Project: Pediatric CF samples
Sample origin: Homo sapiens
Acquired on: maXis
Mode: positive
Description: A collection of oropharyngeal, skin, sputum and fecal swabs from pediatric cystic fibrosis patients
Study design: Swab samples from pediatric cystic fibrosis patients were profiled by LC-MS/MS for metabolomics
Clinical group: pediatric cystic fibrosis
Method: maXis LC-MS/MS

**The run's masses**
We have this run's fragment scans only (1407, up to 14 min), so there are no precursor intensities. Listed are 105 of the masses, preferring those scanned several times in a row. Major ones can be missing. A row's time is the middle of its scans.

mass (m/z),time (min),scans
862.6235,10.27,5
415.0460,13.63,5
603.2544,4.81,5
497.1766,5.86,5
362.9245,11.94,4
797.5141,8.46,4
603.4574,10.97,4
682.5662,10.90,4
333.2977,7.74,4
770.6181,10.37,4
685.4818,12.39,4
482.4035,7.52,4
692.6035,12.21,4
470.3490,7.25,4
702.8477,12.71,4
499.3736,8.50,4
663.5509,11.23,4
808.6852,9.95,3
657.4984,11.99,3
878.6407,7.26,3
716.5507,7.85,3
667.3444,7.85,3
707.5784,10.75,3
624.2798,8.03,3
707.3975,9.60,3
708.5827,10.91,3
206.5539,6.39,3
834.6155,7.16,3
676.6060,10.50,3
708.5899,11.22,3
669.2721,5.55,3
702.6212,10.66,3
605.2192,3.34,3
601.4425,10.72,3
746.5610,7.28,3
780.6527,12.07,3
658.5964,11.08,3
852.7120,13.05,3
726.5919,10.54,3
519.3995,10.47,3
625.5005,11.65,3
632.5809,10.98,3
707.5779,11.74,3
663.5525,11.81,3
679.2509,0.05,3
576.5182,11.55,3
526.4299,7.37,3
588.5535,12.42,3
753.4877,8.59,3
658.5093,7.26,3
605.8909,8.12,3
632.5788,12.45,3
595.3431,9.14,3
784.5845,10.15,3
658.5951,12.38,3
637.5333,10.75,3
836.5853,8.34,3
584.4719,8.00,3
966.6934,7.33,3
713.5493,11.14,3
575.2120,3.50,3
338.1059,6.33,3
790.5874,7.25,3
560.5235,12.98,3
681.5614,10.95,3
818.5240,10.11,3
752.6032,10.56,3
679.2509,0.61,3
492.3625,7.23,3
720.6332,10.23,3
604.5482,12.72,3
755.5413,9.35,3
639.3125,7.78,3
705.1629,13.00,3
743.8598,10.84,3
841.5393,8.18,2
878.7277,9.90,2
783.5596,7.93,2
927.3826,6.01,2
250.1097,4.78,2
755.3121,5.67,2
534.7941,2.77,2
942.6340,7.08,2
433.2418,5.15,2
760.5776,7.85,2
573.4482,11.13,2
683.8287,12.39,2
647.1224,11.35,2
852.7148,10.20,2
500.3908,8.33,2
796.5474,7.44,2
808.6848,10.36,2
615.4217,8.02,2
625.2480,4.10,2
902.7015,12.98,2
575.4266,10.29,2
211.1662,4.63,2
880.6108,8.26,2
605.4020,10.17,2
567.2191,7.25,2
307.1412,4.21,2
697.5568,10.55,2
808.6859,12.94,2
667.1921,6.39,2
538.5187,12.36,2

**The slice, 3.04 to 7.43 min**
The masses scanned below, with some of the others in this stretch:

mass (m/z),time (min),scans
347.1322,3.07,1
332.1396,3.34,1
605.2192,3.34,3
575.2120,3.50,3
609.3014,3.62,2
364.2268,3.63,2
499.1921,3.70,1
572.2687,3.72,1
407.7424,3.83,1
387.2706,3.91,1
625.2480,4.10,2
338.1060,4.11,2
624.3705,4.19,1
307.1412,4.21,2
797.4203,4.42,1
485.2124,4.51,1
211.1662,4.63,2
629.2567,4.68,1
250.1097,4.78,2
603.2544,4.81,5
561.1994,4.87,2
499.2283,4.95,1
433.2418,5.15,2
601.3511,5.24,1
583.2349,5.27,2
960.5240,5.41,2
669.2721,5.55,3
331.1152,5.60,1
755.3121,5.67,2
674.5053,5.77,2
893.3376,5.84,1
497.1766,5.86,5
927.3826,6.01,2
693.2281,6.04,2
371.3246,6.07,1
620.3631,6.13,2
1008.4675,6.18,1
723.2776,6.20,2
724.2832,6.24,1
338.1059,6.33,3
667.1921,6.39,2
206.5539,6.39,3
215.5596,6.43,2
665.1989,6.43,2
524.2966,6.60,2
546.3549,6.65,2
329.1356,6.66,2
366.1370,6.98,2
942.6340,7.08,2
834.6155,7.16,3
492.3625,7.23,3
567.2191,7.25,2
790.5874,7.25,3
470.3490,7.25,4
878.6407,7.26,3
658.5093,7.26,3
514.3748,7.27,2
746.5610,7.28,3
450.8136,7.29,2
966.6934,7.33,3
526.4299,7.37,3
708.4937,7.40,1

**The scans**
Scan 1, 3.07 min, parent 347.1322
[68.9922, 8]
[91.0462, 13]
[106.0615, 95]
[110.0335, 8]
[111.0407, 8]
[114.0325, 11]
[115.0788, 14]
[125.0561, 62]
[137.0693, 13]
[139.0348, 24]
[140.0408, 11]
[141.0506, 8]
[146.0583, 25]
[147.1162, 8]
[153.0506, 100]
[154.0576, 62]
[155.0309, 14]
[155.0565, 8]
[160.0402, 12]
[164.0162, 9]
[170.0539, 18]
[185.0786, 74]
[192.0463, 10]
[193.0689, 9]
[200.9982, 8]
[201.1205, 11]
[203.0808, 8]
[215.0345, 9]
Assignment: C15H23O9+; most likely C15H22O9 as [M+H]+. No structure assigned. Some main peaks are unassigned, so the spectrum may be mixed.

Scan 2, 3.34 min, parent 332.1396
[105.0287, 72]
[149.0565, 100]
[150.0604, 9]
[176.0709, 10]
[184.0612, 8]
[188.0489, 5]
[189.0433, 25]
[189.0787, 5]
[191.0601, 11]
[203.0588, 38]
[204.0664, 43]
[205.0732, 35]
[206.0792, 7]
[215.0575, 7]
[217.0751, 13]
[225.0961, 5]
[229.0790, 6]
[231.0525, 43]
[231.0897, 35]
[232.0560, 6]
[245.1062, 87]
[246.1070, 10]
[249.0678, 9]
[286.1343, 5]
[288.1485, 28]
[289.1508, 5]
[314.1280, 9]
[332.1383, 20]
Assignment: C17H19FN3O3+; most likely C17H18FN3O3 as [M+H]+. No structure assigned.
Peaks: 105.0287 = C2H5N2O3+ | 191.0601 = C10H8FN2O+ (loss of C7H11NO2) | 205.0732 = C11H11NO3+• | 217.0751 = C15H9N2+ | 245.1062 = C17H13N2+ | 286.1343 = C16H17FN3O+ (loss of CH2O2) | 288.1485 = C16H19FN3O+ (loss of CO2) | 314.1280 = C17H17FN3O2+ (loss of H2O) | 332.1383 = C17H19FN3O3+ (precursor)

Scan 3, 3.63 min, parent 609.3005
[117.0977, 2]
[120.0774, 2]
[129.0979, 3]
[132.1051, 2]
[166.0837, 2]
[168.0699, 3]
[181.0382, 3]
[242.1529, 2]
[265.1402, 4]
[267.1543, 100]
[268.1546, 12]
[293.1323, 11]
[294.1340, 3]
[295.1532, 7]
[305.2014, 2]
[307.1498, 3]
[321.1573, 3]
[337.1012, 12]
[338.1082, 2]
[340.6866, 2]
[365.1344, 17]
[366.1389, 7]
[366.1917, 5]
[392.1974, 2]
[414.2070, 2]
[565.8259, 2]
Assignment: Ranked ion formulas (unconfirmed): C30H45N2O11+, score 0.12.

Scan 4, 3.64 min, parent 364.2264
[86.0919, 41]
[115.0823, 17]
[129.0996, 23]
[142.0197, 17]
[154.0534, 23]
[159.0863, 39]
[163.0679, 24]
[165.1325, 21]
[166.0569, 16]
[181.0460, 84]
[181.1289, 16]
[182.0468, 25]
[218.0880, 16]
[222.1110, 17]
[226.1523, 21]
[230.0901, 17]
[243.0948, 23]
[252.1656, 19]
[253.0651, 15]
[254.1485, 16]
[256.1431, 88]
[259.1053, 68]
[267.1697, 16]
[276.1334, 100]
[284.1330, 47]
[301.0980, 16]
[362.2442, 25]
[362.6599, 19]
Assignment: No confident match or formula.

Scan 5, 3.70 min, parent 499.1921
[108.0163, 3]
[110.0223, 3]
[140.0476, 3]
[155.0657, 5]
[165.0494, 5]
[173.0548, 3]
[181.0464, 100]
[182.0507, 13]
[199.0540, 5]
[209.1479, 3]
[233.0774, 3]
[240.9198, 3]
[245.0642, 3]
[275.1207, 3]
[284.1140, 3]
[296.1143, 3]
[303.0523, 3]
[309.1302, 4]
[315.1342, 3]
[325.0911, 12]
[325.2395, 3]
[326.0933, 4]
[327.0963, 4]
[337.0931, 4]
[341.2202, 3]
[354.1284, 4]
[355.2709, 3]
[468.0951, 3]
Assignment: Ion formula probably C25H32NaO9+. Another ion of the same compound would help confirm this.
Peaks: 181.0464 = C7H10NaO4+ | 325.0911 = C15H17O8+ (loss of C10H15NaO)

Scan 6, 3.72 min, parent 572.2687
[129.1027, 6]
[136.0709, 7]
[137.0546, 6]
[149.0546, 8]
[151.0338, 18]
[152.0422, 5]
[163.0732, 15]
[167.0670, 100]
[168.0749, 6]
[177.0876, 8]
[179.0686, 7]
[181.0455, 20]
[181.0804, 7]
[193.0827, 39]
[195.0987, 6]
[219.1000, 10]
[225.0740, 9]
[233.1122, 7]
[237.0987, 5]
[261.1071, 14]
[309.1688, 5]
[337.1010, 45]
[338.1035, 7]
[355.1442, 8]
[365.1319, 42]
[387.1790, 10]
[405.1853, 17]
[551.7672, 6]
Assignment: Ion formula probably C27H42NO12+. This scan alone may not settle the call. Some main peaks are unassigned, so the spectrum may be mixed.

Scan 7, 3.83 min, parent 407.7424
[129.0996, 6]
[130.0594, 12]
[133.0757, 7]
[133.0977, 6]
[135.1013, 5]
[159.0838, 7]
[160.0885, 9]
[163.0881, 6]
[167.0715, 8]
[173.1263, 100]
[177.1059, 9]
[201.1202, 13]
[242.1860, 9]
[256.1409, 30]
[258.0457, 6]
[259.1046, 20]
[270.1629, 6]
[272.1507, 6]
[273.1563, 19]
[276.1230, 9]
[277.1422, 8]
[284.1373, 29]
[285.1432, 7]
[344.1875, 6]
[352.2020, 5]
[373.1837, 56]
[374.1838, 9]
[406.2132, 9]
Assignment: Small ions: 135.1013 C6H15O3+, 133.0757 C8H9N2+.

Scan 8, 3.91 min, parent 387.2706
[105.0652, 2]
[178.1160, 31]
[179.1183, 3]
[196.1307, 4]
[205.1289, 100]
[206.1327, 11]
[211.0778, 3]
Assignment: Ion formula probably C20H36N4NaO2+. This scan alone may not settle the call. Some main peaks are unassigned, so the spectrum may be mixed.

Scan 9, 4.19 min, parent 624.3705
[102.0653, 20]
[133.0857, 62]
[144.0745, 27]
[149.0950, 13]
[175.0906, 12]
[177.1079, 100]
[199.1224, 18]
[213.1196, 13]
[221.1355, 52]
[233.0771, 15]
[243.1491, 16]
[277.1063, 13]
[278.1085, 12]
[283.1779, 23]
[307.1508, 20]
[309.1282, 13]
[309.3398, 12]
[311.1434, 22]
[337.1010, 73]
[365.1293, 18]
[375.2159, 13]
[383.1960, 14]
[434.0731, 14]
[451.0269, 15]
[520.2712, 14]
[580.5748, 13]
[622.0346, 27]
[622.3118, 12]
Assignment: Small ions: 133.0857 C6H13O3+, 102.0653 C3H8N3O+. Commonly read as 133.0857 (polyethylene glycol unit), though other structures fit.

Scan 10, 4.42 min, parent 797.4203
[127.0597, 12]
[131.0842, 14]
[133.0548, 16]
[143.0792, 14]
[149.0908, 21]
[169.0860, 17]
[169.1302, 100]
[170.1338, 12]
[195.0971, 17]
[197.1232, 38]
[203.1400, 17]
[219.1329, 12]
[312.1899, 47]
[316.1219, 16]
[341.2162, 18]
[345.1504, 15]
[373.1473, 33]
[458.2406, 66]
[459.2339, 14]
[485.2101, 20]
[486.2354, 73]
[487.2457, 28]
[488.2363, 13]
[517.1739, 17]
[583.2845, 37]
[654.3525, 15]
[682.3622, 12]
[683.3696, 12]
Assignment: Small ions: 169.0860 C9H13O3+, 149.0908 C5H13N2O3+.

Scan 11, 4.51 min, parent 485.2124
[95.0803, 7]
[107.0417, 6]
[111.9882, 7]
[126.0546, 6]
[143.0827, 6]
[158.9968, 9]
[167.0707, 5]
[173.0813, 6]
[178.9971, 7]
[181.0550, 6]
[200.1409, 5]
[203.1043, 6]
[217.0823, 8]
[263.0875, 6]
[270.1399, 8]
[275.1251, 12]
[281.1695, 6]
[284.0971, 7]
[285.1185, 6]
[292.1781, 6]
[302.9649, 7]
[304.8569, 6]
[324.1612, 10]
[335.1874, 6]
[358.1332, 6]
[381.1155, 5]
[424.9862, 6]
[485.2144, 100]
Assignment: The ion is C25H34NaO8+. Another ion of the same compound would help confirm this.

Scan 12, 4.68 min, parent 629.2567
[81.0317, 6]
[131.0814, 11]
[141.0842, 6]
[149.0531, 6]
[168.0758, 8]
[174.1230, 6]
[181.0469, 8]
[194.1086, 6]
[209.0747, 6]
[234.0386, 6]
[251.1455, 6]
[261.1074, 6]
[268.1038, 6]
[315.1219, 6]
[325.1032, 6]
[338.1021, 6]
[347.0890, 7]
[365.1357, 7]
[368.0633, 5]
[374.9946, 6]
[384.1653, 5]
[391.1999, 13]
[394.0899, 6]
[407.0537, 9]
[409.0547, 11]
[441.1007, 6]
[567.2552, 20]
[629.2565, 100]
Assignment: Ion formula probably C31H42NaO12+. This scan alone may not settle the call.

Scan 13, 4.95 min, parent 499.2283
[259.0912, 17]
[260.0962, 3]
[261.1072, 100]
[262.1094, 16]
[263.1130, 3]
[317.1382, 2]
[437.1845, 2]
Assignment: The ion is C26H36NaO8+. Another ion of the same compound would help confirm this.

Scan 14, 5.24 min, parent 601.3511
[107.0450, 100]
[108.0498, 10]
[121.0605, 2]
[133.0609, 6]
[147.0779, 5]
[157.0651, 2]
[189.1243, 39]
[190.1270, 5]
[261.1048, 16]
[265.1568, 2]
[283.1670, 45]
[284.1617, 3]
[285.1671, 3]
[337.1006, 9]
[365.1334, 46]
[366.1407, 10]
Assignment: Ion formula probably C38H49O6+. This scan alone may not settle the call. Some main peaks are unassigned, so the spectrum may be mixed.

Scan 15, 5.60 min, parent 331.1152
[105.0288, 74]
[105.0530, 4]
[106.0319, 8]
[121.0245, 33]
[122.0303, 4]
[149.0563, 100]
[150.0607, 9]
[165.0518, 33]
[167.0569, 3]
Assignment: Ion formula probably C18H19O6+. This scan alone may not settle the call. Some main peaks are unassigned, so the spectrum may be mixed.

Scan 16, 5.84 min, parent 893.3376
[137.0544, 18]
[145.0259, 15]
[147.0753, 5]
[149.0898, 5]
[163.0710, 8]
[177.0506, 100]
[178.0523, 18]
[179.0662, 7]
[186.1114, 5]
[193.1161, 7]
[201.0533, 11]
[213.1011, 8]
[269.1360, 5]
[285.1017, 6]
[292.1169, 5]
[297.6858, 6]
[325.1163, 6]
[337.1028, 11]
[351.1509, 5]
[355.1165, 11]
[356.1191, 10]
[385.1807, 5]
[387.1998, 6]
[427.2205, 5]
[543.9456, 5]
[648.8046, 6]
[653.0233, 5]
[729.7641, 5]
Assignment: The ion is C50H53O15+. This scan alone may not settle the call. Some main peaks are unassigned, so the spectrum may be mixed.

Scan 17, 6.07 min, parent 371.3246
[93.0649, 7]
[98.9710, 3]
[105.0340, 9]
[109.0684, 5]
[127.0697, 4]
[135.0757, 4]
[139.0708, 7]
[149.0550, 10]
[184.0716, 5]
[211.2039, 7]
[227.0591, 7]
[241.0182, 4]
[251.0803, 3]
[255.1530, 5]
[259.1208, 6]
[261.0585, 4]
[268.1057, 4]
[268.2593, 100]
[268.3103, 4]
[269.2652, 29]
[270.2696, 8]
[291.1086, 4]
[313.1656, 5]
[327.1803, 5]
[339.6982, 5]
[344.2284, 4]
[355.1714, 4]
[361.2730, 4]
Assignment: Ion formula probably C21H43N2O3+. This scan alone may not settle the call. Some main peaks are unassigned, so the spectrum may be mixed.

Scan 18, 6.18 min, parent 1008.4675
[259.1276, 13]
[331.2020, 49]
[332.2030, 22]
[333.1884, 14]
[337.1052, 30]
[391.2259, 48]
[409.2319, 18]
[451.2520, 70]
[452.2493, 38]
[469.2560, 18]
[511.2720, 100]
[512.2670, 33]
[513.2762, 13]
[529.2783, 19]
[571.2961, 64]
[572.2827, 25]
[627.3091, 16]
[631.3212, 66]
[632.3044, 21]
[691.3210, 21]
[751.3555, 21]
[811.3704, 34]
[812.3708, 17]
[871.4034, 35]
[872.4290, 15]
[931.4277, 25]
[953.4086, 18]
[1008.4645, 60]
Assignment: Ion formula probably C46H74NO23+. Another ion of the same compound would help confirm this.
Peaks: 333.1884 = C16H29O7+ | 337.1052 = C20H17O5+ | 391.2259 = C26H31O3+ | 451.2520 = C21H39O10+ | 452.2493 = C20H38NO10+ | 469.2560 = C28H37O6+ | 511.2720 = C23H43O12+ | 512.2670 = C22H42NO12+ | 571.2961 = C25H47O14+ | 572.2827 = C31H42NO9+ | 627.3091 = C27H49NO15+• | 631.3212 = C30H49NO13+• | 632.3044 = C33H46NO11+ | 751.3555 = C31H59O20+ | 811.3704 = C40H59O17+ (loss of C6H15NO6) | 871.4034 = C38H65NO21+• | 931.4277 = C40H69NO23+• | 953.4086 = C42H67NO23+• | 1008.4645 = C46H74NO23+ (precursor)

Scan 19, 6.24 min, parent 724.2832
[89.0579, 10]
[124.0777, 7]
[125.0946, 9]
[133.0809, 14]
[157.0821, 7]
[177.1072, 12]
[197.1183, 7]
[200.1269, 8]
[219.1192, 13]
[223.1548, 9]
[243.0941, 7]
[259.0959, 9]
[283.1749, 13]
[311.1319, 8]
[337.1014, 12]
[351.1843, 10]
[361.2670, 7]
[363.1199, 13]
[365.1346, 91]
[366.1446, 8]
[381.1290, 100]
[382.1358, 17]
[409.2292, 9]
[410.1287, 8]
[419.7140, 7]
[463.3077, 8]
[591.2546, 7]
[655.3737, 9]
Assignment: Ion formula probably C40H44NaO11+. What was isolated is the M+1 isotope of that ion.

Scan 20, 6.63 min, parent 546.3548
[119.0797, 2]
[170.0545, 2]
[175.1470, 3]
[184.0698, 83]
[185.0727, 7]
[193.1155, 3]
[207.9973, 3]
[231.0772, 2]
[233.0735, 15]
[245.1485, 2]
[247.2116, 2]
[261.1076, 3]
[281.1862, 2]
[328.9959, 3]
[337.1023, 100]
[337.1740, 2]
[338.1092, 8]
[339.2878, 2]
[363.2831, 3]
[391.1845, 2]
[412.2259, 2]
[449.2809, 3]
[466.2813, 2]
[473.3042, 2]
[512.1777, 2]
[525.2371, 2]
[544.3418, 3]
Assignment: The ion is C28H53NO7P+.

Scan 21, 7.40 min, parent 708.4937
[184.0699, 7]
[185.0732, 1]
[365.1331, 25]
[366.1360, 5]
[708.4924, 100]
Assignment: Ion formula probably C40H71NO7P+.

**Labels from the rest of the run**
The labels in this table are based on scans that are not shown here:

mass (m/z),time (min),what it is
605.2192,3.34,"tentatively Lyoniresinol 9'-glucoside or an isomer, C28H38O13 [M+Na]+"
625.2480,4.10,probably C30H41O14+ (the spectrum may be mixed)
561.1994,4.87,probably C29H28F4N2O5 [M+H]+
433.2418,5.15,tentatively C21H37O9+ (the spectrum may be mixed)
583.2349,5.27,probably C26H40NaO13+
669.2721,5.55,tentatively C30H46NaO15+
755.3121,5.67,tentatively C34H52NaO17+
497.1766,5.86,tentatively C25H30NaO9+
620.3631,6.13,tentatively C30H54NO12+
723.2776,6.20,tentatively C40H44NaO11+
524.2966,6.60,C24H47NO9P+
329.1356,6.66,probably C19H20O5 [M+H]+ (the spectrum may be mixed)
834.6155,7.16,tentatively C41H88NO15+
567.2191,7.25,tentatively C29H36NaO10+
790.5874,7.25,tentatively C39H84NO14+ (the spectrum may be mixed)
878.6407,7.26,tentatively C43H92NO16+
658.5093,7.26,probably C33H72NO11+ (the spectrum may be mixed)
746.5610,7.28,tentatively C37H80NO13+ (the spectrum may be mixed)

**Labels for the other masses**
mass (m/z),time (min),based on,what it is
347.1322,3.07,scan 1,probably C15H22O9 [M+H]+ (the spectrum may be mixed)
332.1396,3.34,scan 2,probably C17H18FN3O3 [M+H]+
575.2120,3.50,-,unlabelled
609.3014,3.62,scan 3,unlabelled
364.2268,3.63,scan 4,unlabelled
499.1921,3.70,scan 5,tentatively C25H32NaO9+
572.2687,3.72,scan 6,tentatively C27H42NO12+ (the spectrum may be mixed)
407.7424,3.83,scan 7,unlabelled
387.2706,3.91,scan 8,tentatively C20H36N4NaO2+ (the spectrum may be mixed)
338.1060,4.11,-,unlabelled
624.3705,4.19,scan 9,unlabelled
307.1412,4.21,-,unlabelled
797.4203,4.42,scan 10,unlabelled
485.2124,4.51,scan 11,probably C25H34NaO8+
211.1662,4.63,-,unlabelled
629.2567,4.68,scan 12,tentatively C31H42NaO12+
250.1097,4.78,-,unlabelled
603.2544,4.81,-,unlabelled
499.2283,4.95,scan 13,probably C26H36NaO8+
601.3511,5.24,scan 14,tentatively C38H49O6+ (the spectrum may be mixed)
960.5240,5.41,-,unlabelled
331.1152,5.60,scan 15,tentatively C18H19O6+ (the spectrum may be mixed)
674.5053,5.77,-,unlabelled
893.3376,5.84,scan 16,probably C50H53O15+ (the spectrum may be mixed)
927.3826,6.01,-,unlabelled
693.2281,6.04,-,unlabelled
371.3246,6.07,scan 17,tentatively C21H43N2O3+ (the spectrum may be mixed)
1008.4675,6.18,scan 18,tentatively C46H74NO23+
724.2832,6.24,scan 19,perhaps an isotope peak of C40H44NaO11+
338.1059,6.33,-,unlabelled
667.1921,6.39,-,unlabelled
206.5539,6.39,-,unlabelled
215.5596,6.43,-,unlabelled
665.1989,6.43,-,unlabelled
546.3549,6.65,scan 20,probably C28H53NO7P+
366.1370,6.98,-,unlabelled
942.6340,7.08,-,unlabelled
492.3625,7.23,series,"probably a PEG-type polymer or detergent, one of a series with steps of C2H4O"
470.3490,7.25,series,"probably a PEG-type polymer or detergent, one of a series with steps of C2H4O"
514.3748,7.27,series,"probably a PEG-type polymer or detergent, one of a series with steps of C2H4O"
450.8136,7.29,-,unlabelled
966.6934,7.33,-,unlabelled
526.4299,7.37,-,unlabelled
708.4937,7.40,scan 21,tentatively C40H71NO7P+